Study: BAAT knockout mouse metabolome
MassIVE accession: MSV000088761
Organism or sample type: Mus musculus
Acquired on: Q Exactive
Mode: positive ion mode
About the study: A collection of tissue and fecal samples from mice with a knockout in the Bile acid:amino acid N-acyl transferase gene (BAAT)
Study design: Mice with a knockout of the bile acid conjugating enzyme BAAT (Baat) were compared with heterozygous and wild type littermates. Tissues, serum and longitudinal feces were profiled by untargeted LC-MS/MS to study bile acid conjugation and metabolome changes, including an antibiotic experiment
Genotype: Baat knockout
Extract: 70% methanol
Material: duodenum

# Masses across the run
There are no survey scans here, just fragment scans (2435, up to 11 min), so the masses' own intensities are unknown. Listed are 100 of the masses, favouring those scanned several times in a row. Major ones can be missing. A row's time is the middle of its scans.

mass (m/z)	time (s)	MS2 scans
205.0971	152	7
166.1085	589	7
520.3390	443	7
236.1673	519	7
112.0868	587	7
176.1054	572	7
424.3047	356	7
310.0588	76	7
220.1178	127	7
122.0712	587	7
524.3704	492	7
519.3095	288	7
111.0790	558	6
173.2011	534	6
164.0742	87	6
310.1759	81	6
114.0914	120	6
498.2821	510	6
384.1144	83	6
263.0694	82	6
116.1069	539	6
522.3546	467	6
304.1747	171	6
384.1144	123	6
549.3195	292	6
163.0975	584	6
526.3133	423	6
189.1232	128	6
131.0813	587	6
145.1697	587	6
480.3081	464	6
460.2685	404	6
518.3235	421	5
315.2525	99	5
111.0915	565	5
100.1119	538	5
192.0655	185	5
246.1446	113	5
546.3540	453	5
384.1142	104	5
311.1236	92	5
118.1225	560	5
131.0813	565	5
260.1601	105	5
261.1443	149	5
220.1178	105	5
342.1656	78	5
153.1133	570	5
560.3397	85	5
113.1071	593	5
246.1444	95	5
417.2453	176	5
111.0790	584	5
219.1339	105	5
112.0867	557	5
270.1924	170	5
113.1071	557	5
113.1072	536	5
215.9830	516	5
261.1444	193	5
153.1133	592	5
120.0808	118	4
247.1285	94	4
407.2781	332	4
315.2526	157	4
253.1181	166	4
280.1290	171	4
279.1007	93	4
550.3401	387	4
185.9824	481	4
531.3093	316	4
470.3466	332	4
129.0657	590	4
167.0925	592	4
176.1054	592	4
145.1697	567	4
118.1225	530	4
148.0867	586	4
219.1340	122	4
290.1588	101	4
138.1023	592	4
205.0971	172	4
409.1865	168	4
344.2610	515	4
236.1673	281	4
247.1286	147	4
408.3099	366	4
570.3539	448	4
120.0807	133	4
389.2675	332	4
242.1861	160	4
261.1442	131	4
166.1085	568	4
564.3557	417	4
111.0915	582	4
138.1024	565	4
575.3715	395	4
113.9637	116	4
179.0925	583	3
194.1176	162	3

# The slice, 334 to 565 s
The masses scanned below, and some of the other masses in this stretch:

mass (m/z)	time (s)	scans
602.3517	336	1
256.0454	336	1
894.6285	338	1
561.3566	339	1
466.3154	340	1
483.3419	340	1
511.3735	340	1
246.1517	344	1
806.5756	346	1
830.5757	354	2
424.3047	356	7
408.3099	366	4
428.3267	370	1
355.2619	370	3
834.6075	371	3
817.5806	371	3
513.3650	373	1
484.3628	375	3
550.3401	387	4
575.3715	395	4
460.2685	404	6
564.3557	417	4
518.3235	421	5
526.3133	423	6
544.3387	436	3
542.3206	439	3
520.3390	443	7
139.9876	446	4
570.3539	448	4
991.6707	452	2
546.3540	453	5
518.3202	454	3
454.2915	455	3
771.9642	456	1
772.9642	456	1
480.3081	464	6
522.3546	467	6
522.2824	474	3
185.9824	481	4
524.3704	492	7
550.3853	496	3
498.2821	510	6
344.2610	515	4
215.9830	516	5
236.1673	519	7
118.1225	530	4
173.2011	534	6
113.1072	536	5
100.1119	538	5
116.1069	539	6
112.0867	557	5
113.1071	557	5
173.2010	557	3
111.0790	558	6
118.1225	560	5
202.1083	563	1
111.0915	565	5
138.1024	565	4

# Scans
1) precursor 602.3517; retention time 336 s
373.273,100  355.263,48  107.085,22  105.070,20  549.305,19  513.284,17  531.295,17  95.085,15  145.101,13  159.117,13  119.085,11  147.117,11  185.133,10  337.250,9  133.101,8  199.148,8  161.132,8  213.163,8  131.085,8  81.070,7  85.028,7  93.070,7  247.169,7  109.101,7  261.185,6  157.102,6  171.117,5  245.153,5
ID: [M+NH4]+ of C30H48O11; probably Cholic acid glucuronide, CC(CCC(=O)O)C1CCC2C3C(O)CC4CC(OC5OC(C(=O)O)C(O)C(O)C5O)CCC4(C)C3CC(O)C12C or a near isomer. Estimated probability 0.74. Likely class: Steroids and steroid derivatives.
Peak assignments:
- 549.305: C30H45O9+
- 531.295: C30H43O8+
- 513.284: C30H41O7+
- 373.273: C24H37O3+
- 261.185: C17H25O2+
- 247.169: C16H23O2+
- 245.153: C16H21O2+
- 213.163: C16H21+
- 199.148: C15H19+
- 185.133: C14H17+
- 171.117: C13H15+
- 161.132: C12H17+
- 159.117: C12H15+
- 157.102: C12H13+
- 147.117: C11H15+
- 145.101: C11H13+
- 133.101: C10H13+
- 131.085: C10H11+
- 119.085: C9H11+
- 109.101: C8H13+
- 107.085: C8H11+
- 105.070: C8H9+
- 95.085: C7H11+
- 93.070: C7H9+
- 85.028: C4H5O2+
- 81.070: C6H9+
Possible structures for C30H48O11 [M+NH4]+ (probability):
- Cholic acid glucuronide, CC(CCC(=O)O)C1CCC2C3C(O)CC4CC(OC5OC(C(=O)O)C(O)C(O)C5O)CCC4(C)C3CC(O)C12C: 0.27
- hyocholate 6-O-(beta-glucuronate), CC(CCC(=O)O)C1CCC2C3C(O)C(OC4OC(C(=O)O)C(O)C(O)C4O)C4CC(O)CCC4(C)C3CCC12C: 0.05
- CC(CCC(=O)O)C1CCC2C3C(OC4OC(C(=O)O)C(O)C(O)C4O)C(O)C4CC(O)CCC4(C)C3CCC12C: 0.04
- not listed: 0.64

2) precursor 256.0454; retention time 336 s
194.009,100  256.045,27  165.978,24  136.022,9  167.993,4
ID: Likely 2-[2-(1,3-benzothiazol-2-ylsulfanyl)ethoxy]ethanol, OCCOCCSc1nc2ccccc2s1 (C11H13NO2S2, [M+H]+). Estimated probability 0.79. Likely class: Benzothiazoles.
Peak assignments:
- 256.045: precursor
- 194.009: C9H8NS2+ (*CCSc1nc2ccccc2s1)
- 167.993: C7H6NS2+ (*Sc1nc2ccccc2s1)
- 165.978: C7H4NS2+ (*Sc1nc2ccccc2s1)
- 136.022: C7H6NS+ (*c1nc2ccccc2s1)
Possible structures for C11H13NO2S2 [M+H]+ (probability):
- 2-[2-(1,3-benzothiazol-2-ylsulfanyl)ethoxy]ethanol, OCCOCCSc1nc2ccccc2s1: 0.79
- not listed: 0.21

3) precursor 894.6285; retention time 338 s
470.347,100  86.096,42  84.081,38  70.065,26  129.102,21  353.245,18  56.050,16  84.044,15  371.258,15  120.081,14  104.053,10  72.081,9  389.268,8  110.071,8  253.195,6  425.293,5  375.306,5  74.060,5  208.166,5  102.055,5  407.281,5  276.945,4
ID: Low-mass fragments fit 129.102 C6H13N2O+, 120.081 C8H10N+, 110.071 C5H8N3+, 86.096 C5H12N+, 84.081 C5H10N+, 84.044 C4H6NO+, 74.060 C3H8NO+, 72.081 C4H10N+, 70.065 C4H8N+, 56.050 C3H6N+. Often a marker: 86.096 (leucine or isoleucine immonium), 84.081 (lysine or pipecolate immonium), 70.065 (proline immonium); isomers are possible.

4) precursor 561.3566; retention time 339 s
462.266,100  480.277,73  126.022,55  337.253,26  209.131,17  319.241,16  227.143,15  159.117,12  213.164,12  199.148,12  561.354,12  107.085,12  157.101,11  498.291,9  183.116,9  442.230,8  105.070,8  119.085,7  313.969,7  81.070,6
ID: C28H53N2O7S+; most likely C28H49NO7S as [M+NH4]+. No structure assigned. Estimated probability 0.82. Likely class: Steroids and steroid derivatives.
Peak assignments:
- 561.354: precursor
- 480.277: C26H42NO5S+
- 462.266: C26H40NO4S+
- 337.253: C16H37N2O3S+
- 319.241: C16H35N2O2S+
- 227.143: C16H19O+
- 213.164: C16H21+
- 199.148: C15H19+
- 183.116: C14H15+
- 159.117: C12H15+
- 157.101: C12H13+
- 126.022: C2H8NO3S+
- 119.085: C9H11+
- 107.085: C8H11+
- 105.070: C8H9+
- 81.070: C6H9+
Possible structures for C28H49NO7S [M+NH4]+ (probability):
- CCOC1CCC2(C)C(C1)CC(O)C1C2CC(O)C2(C)C(C(C)CCC(=O)NCCS(=O)(=O)O)CCC12 (in silico): 0.07
- CCOC1CC2CC(O)CCC2(C)C2CC(O)C3(C)C(C(C)CCC(=O)NCCS(=O)(=O)O)CCC3C12 (in silico): 0.06
- not listed: 0.87

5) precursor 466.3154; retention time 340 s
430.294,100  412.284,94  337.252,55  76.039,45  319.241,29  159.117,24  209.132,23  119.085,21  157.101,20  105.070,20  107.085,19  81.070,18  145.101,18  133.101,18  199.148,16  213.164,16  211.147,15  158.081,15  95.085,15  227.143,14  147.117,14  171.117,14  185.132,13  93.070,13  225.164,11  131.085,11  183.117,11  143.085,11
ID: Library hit: glycocholic acid; C26H43NO6; [M+H]+; CC(CCC(=O)NCC(=O)O)C1CCC2C3C(O)CC4CC(O)CCC4(C)C3CC(O)C12C. Compound class: Lipids and lipid-like molecules / Steroids and steroid derivatives.
Peak assignments:
- 430.294: C26H40NO4+
- 412.284: C26H38NO3+
- 337.252: C24H33O+
- 319.241: C24H31+
- 227.143: C16H19O+
- 225.164: C17H21+
- 213.164: C16H21+
- 211.147: C16H19+
- 209.132: C16H17+
- 199.148: C15H19+
- 185.132: C14H17+
- 183.117: C14H15+
- 171.117: C13H15+
- 159.117: C12H15+
- 158.081: C7H12NO3+ (*C(C)CCC(=O)NCC(=O)O)
- 157.101: C12H13+
- 147.117: C11H15+
- 145.101: C11H13+
- 143.085: C11H11+
- 133.101: C10H13+
- 131.085: C10H11+
- 119.085: C9H11+
- 107.085: C8H11+
- 105.070: C8H9+
- 95.085: C7H11+
- 93.070: C7H9+
- 81.070: C6H9+
- 76.039: C2H6NO2+

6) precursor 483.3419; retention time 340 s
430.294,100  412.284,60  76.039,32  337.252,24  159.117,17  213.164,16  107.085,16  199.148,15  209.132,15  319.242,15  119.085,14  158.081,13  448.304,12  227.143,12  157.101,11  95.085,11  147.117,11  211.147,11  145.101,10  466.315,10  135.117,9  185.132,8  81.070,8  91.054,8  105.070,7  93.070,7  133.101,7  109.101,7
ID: Elutes with scan 5, and the two masses fit one molecule, C26H43NO6, as [M+H]+ there and [M+NH4]+ here. [M+NH4]+ of C26H43NO6; best candidate, uncertain: glycocholic acid, CC(CCC(=O)NCC(=O)O)C1CCC2C3C(O)CC4CC(O)CCC4(C)C3CC(O)C12C. Estimated probability 0.69. Likely class: Steroids and steroid derivatives.
Peak assignments:
- 466.315: C26H44NO6+
- 448.304: C26H42NO5+
- 430.294: C26H40NO4+
- 412.284: C26H38NO3+
- 337.252: C24H33O+
- 319.242: C24H31+
- 227.143: C16H19O+
- 213.164: C16H21+
- 211.147: C16H19+
- 209.132: C16H17+
- 199.148: C15H19+
- 185.132: C14H17+
- 159.117: C12H15+
- 158.081: C7H12NO3+
- 157.101: C12H13+
- 147.117: C11H15+
- 145.101: C11H13+
- 135.117: C10H15+
- 133.101: C10H13+
- 119.085: C9H11+
- 109.101: C8H13+
- 107.085: C8H11+
- 105.070: C8H9+
- 95.085: C7H11+
- 93.070: C7H9+
- 91.054: C7H7+
- 81.070: C6H9+
- 76.039: C2H6NO2+
Possible structures for C26H43NO6 [M+NH4]+ (probability):
- glycocholic acid, CC(CCC(=O)NCC(=O)O)C1CCC2C3C(O)CC4CC(O)CCC4(C)C3CC(O)C12C: 0.69
- glycohyocholic acid, CC(CCC(=O)NCC(=O)O)C1CCC2C3C(O)C(O)C4CC(O)CCC4(C)C3CCC12C: 0.06
- CC(CCC(=O)NCC(=O)O)C1CCC2C3(O)CCC4CC(O)CCC4(C)C3CC(O)C12C: 0.03
- not listed: 0.22

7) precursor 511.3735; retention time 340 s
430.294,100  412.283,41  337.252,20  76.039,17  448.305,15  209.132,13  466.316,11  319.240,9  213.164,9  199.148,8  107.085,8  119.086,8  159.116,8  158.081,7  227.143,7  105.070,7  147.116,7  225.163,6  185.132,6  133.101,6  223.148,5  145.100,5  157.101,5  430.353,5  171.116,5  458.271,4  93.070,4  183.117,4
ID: C28H51N2O6+; most likely C28H47NO6 as [M+NH4]+. No structure assigned. Estimated probability 0.80. Likely class: Steroids and steroid derivatives.
Peak assignments:
- 466.316: C26H44NO6+
- 448.305: C26H42NO5+
- 430.353: C24H48NO5+
- 430.294: C26H40NO4+
- 412.283: C26H38NO3+
- 227.143: C16H19O+
- 225.163: C17H21+
- 223.148: C17H19+
- 213.164: C16H21+
- 209.132: C16H17+
- 199.148: C15H19+
- 185.132: C14H17+
- 183.117: C14H15+
- 171.116: C13H15+
- 159.116: C12H15+
- 158.081: C7H12NO3+
- 157.101: C12H13+
- 147.116: C11H15+
- 145.100: C11H13+
- 133.101: C10H13+
- 119.086: C9H11+
- 107.085: C8H11+
- 105.070: C8H9+
- 93.070: C7H9+
- 76.039: C2H6NO2+
Possible structures for C28H47NO6 [M+NH4]+ (probability):
- CC(CCC(=O)NCCCC(=O)O)C1CCC2C3C(O)CC4CC(O)CCC4(C)C3CC(O)C12C (in silico): 0.09
- CCOC(=O)CNC(=O)CCC(C)C1CCC2C3C(O)CC4CC(O)CCC4(C)C3CC(O)C12C: 0.08
- CCC1C(O)C2C3CCC(C(C)CCC(=O)NCC(=O)O)C3(C)CC(O)C2C2(C)CCC(O)CC12: 0.03
- not listed: 0.80

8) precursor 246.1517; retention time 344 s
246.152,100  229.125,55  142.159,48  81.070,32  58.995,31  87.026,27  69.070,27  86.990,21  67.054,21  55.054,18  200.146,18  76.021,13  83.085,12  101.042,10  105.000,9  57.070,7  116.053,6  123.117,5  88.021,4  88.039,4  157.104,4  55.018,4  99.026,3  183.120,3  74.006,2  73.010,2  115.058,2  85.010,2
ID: Likely 2-octyl-1,3-thiazolidine-4-carboxylic acid, CCCCCCCCC1NC(C(=O)O)CS1 (C12H23NO2S, [M+H]+). Estimated probability 0.70. Likely class: Carboxylic acids and derivatives.
Peak assignments:
- 246.152: precursor
- 229.125: C12H21O2S+
- 200.146: C11H22NS+
- 183.120: C11H19S+
- 157.104: C9H17S+
- 142.159: C9H20N+
- 123.117: C9H15+
- 116.053: C5H10NS+
- 105.000: C3H5O2S+
- 101.042: C5H9S+
- 99.026: C5H7S+
- 88.039: C3H6NO2+
- 88.021: C3H6NS+
- 87.026: C4H7S+
- 86.990: C3H3OS+
- 83.085: C6H11+
- 81.070: C6H9+
- 76.021: C2H6NS+
- 74.006: C2H4NS+
- 69.070: C5H9+
- 67.054: C5H7+
- 58.995: C2H3S+
- 57.070: C4H9+ (*CCCC)
- 55.054: C4H7+
- 55.018: C3H3O+
Possible structures for C12H23NO2S [M+H]+ (probability):
- 2-octyl-1,3-thiazolidine-4-carboxylic acid, CCCCCCCCC1NC(C(=O)O)CS1: 0.70
- not listed: 0.30

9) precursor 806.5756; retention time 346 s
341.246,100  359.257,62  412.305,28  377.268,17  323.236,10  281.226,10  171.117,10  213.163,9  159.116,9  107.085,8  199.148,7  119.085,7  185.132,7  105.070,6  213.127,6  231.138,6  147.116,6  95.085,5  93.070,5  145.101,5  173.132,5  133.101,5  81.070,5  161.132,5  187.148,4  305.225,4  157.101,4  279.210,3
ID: Best ion formula, uncertain: C46H80NO10+. Another ion of the same compound would help confirm this. Estimated probability 0.59.
Peak assignments:
- 412.305: C23H42NO5+
- 377.268: C23H37O4+
- 359.257: C23H35O3+
- 341.246: C23H33O2+
- 323.236: C23H31O+
- 281.226: C21H29+
- 231.138: C15H19O2+
- 213.163: C16H21+
- 213.127: C15H17O+
- 199.148: C15H19+
- 185.132: C14H17+
- 173.132: C13H17+
- 171.117: C13H15+
- 161.132: C12H17+
- 159.116: C12H15+
- 147.116: C11H15+
- 145.101: C11H13+
- 133.101: C10H13+
- 119.085: C9H11+
- 107.085: C8H11+
- 105.070: C8H9+
- 95.085: C7H11+
- 93.070: C7H9+
- 81.070: C6H9+

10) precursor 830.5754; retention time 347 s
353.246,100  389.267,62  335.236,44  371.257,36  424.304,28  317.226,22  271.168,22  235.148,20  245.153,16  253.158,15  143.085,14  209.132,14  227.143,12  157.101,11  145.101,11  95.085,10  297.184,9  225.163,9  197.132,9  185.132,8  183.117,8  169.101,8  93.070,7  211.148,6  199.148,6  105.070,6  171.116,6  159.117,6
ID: [2M+NH4]+ of C24H38O5; probably 3-Dehydrocholic acid, CC(CCC(=O)O)C1CCC2C3C(O)CC4CC(=O)CCC4(C)C3CC(O)C12C or a near isomer. Estimated probability 0.76. Likely class: Steroids and steroid derivatives. Another ion of the same compound would help confirm this.
Peak assignments:
- 424.304: C24H42NO5+
- 389.267: C24H37O4+
- 371.257: C24H35O3+
- 353.246: C24H33O2+
- 335.236: C24H31O+
- 317.226: C24H29+
- 297.184: C20H25O2+
- 271.168: C18H23O2+
- 253.158: C18H21O+
- 245.153: C16H21O2+
- 235.148: C18H19+
- 227.143: C16H19O+
- 225.163: C17H21+
- 211.148: C16H19+
- 209.132: C16H17+
- 199.148: C15H19+
- 197.132: C15H17+
- 185.132: C14H17+
- 183.117: C14H15+
- 171.116: C13H15+
- 169.101: C13H13+
- 159.117: C12H15+
- 157.101: C12H13+
- 145.101: C11H13+
- 143.085: C11H11+
- 105.070: C8H9+
- 95.085: C7H11+
- 93.070: C7H9+

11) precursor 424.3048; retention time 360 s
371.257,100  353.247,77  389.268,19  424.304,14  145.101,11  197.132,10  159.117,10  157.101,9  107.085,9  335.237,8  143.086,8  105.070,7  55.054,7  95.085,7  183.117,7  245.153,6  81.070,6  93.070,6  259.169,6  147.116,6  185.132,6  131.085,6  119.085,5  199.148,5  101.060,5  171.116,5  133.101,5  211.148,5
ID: This mass peaks at the same time as that of scan 10, and together they fit one molecule, C24H38O5, as [2M+NH4]+ there and [M+NH4]+ here. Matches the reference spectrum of 3-Dehydrocholic acid. Formula C24H38O5, ion [M+NH4]+, structure CC(CCC(=O)O)C1CCC2C3C(O)CC4CC(=O)CCC4(C)C3CC(O)C12C. (Lipids and lipid-like molecules / Steroids and steroid derivatives).
Peak assignments:
- 424.304: precursor
- 371.257: C24H35O3+
- 353.247: C24H33O2+
- 335.237: C24H31O+
- 211.148: C16H19+
- 199.148: C15H19+
- 197.132: C15H17+
- 185.132: C14H17+
- 183.117: C14H15+
- 171.116: C13H15+
- 159.117: C12H15+
- 157.101: C12H13+
- 147.116: C11H15+
- 145.101: C11H13+
- 143.086: C11H11+
- 133.101: C10H13+
- 131.085: C10H11+
- 119.085: C9H11+
- 107.085: C8H11+
- 105.070: C8H9+
- 101.060: C5H9O2+ (*C(C)CCC(=O)O)
- 95.085: C7H11+
- 93.070: C7H9+
- 81.070: C6H9+
- 55.054: C4H7+

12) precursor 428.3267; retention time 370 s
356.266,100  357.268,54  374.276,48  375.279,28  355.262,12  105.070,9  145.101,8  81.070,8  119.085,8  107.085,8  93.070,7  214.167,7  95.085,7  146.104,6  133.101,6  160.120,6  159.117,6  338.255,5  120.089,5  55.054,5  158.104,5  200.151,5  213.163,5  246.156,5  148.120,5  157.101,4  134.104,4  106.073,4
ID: Low-mass fragments fit 159.117 C12H15+, 145.101 C11H13+, 133.101 C10H13+, 119.085 C9H11+, 107.085 C8H11+, 105.070 C8H9+, 95.085 C7H11+, 93.070 C7H9+, 81.070 C6H9+, 55.054 C4H7+.

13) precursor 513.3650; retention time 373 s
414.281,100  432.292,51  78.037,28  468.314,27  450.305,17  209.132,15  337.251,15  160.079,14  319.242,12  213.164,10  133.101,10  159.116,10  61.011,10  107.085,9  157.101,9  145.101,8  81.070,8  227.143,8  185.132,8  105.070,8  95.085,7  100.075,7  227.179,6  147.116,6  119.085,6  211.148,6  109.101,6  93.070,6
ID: Low-mass fragments fit 159.116 C12H15+, 157.101 C12H13+, 147.116 C11H15+, 145.101 C11H13+, 133.101 C10H13+, 119.085 C9H11+, 109.101 C8H13+, 107.085 C8H11+, 105.070 C8H9+, 100.075 C5H10NO+, 95.085 C7H11+, 93.070 C7H9+, 81.070 C6H9+.

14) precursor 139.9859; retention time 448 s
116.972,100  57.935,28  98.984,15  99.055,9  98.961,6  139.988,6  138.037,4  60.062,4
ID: Reads as inorganic or metal-containing ion. Estimated probability 0.80.

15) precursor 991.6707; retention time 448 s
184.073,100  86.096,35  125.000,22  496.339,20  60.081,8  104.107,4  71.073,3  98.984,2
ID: Best ion formula, uncertain: C48H101N2O14P2+. Estimated probability 0.73.
Peak assignments:
- 496.339: C24H51NO7P+
- 184.073: C5H15NO4P+
- 125.000: C2H6O4P+
- 86.096: C5H12N+
- 60.081: C3H10N+

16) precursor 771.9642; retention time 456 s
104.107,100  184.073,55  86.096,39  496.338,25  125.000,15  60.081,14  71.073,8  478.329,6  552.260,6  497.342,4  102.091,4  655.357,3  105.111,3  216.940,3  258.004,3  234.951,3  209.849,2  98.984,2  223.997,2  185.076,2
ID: Low-mass fragments fit 104.107 C5H14NO+, 86.096 C5H12N+, 60.081 C3H10N+. Often a marker: 104.107 (choline); isomers are possible.

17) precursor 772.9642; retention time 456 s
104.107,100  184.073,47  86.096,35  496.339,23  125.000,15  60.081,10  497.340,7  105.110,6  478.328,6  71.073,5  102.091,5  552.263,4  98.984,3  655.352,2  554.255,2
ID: Low-mass fragments fit 104.107 C5H14NO+, 86.096 C5H12N+, 60.081 C3H10N+. Often a marker: 104.107 (choline); isomers are possible.

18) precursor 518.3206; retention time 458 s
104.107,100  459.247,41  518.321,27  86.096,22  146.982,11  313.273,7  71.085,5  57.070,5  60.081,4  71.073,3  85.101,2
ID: [M+Na]+ of LPC 16:0, C24H50NO7P; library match, given at the level the spectrum supports. (lysophosphatidylcholine).
Peak assignments:
- 518.321: precursor
- 459.247: C21H41NaO7P+
- 313.273: C19H37O3+
- 146.982: C2H5NaO4P+
- 104.107: C5H14NO+
- 86.096: C5H12N+
- 71.085: C5H11+
- 60.081: C3H10N+
- 57.070: C4H9+

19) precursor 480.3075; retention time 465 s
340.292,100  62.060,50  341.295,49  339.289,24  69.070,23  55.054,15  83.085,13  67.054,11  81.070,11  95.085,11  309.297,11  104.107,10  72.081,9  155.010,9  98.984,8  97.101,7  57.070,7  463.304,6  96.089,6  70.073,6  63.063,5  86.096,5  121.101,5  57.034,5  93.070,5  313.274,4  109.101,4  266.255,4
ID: The ion is C23H47NO7P+. Estimated probability 0.99. Likely class: Glycerophospholipids.
Peak assignments:
- 339.289: C21H39O3+
- 313.274: C19H37O3+
- 155.010: C3H8O5P+
- 121.101: C9H13+
- 109.101: C8H13+
- 104.107: C5H14NO+
- 98.984: H4O4P+
- 97.101: C7H13+
- 95.085: C7H11+
- 93.070: C7H9+
- 86.096: C5H12N+
- 83.085: C6H11+
- 81.070: C6H9+
- 72.081: C4H10N+
- 69.070: C5H9+
- 67.054: C5H7+
- 62.060: C2H8NO+
- 57.070: C4H9+
- 57.034: C3H5O+
- 55.054: C4H7+

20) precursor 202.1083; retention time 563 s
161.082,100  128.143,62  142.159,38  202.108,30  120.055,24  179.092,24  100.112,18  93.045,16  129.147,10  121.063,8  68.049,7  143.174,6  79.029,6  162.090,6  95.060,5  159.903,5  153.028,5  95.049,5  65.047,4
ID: The ion is C10H12N5+.

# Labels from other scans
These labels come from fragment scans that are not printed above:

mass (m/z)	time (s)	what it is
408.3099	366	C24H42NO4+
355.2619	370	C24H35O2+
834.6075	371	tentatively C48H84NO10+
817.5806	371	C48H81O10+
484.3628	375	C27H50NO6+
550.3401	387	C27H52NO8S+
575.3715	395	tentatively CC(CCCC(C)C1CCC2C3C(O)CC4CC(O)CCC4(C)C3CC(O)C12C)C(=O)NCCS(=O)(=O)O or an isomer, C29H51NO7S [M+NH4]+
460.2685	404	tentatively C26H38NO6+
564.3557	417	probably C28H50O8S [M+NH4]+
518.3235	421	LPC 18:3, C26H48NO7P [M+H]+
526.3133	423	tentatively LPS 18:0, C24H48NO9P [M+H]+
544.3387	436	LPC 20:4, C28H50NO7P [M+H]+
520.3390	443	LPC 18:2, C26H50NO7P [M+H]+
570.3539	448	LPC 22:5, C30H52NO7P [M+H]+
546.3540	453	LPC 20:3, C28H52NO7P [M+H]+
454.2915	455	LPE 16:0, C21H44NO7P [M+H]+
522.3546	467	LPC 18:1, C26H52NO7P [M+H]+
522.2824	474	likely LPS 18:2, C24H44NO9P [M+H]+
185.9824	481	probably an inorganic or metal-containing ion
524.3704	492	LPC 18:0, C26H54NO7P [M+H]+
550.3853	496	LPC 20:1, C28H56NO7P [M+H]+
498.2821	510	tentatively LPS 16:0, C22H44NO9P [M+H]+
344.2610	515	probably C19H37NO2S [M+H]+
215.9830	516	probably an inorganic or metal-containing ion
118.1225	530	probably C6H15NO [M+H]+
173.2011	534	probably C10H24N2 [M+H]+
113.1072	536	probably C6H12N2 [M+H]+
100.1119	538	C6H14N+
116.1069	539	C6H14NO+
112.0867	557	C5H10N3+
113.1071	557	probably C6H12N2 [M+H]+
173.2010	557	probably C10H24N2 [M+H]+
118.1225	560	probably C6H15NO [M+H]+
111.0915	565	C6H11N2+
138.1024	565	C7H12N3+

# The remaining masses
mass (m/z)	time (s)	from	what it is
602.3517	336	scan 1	likely Cholic acid glucuronide or an isomer, C30H48O11 [M+NH4]+
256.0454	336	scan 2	likely 2-[2-(1,3-benzothiazol-2-ylsulfanyl)ethoxy]ethanol, C11H13NO2S2 [M+H]+, usually a lab contaminant
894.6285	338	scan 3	unlabelled
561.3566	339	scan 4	probably C28H49NO7S [M+NH4]+
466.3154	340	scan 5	putatively glycocholic acid, C26H43NO6 [M+H]+
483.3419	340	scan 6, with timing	probably [M+NH4]+ of the molecule that gives 466.3154 (putatively glycocholic acid)
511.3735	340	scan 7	probably C28H47NO6 [M+NH4]+
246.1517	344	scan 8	likely 2-octyl-1,3-thiazolidine-4-carboxylic acid, C12H23NO2S [M+H]+
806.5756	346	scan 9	tentatively C46H80NO10+
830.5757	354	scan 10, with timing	probably [2M+NH4]+ of the molecule that gives 424.3047 (putatively 3-Dehydrocholic acid)
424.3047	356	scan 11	putatively 3-Dehydrocholic acid, C24H38O5 [M+NH4]+
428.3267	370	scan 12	unlabelled
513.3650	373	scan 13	unlabelled
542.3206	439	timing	probably [M+Na]+ of the molecule that gives 520.3390 (LPC 18:2)
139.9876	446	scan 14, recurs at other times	probably an inorganic or metal-containing ion (perhaps background, or a peak's tail)
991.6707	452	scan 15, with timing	probably [2M+H]+ of the molecule that gives 518.3202 (putatively LPC 16:0)
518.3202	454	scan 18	putatively LPC 16:0, C24H50NO7P [M+Na]+
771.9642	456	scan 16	unlabelled
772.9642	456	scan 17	unlabelled
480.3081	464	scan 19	C23H47NO7P+
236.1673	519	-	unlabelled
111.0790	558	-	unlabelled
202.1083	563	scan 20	probably C10H12N5+

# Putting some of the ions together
- At 340 s, 2 masses probably come from one molecule, putatively glycocholic acid (C26H43NO6): 466.3154 [M+H]+ and 483.3419 [M+NH4]+.
- At 356 s, 2 masses probably come from one molecule, putatively 3-Dehydrocholic acid (C24H38O5): 424.3047 [M+NH4]+ and 830.5757 [2M+NH4]+.
- At 443 s, 2 masses probably come from one molecule, LPC 18:2 (C26H50NO7P): 520.3390 [M+H]+ and 542.3206 [M+Na]+.
- At 454 s, 2 masses probably come from one molecule, putatively LPC 16:0 (C24H50NO7P): 518.3202 [M+Na]+ and 991.6707 [2M+H]+.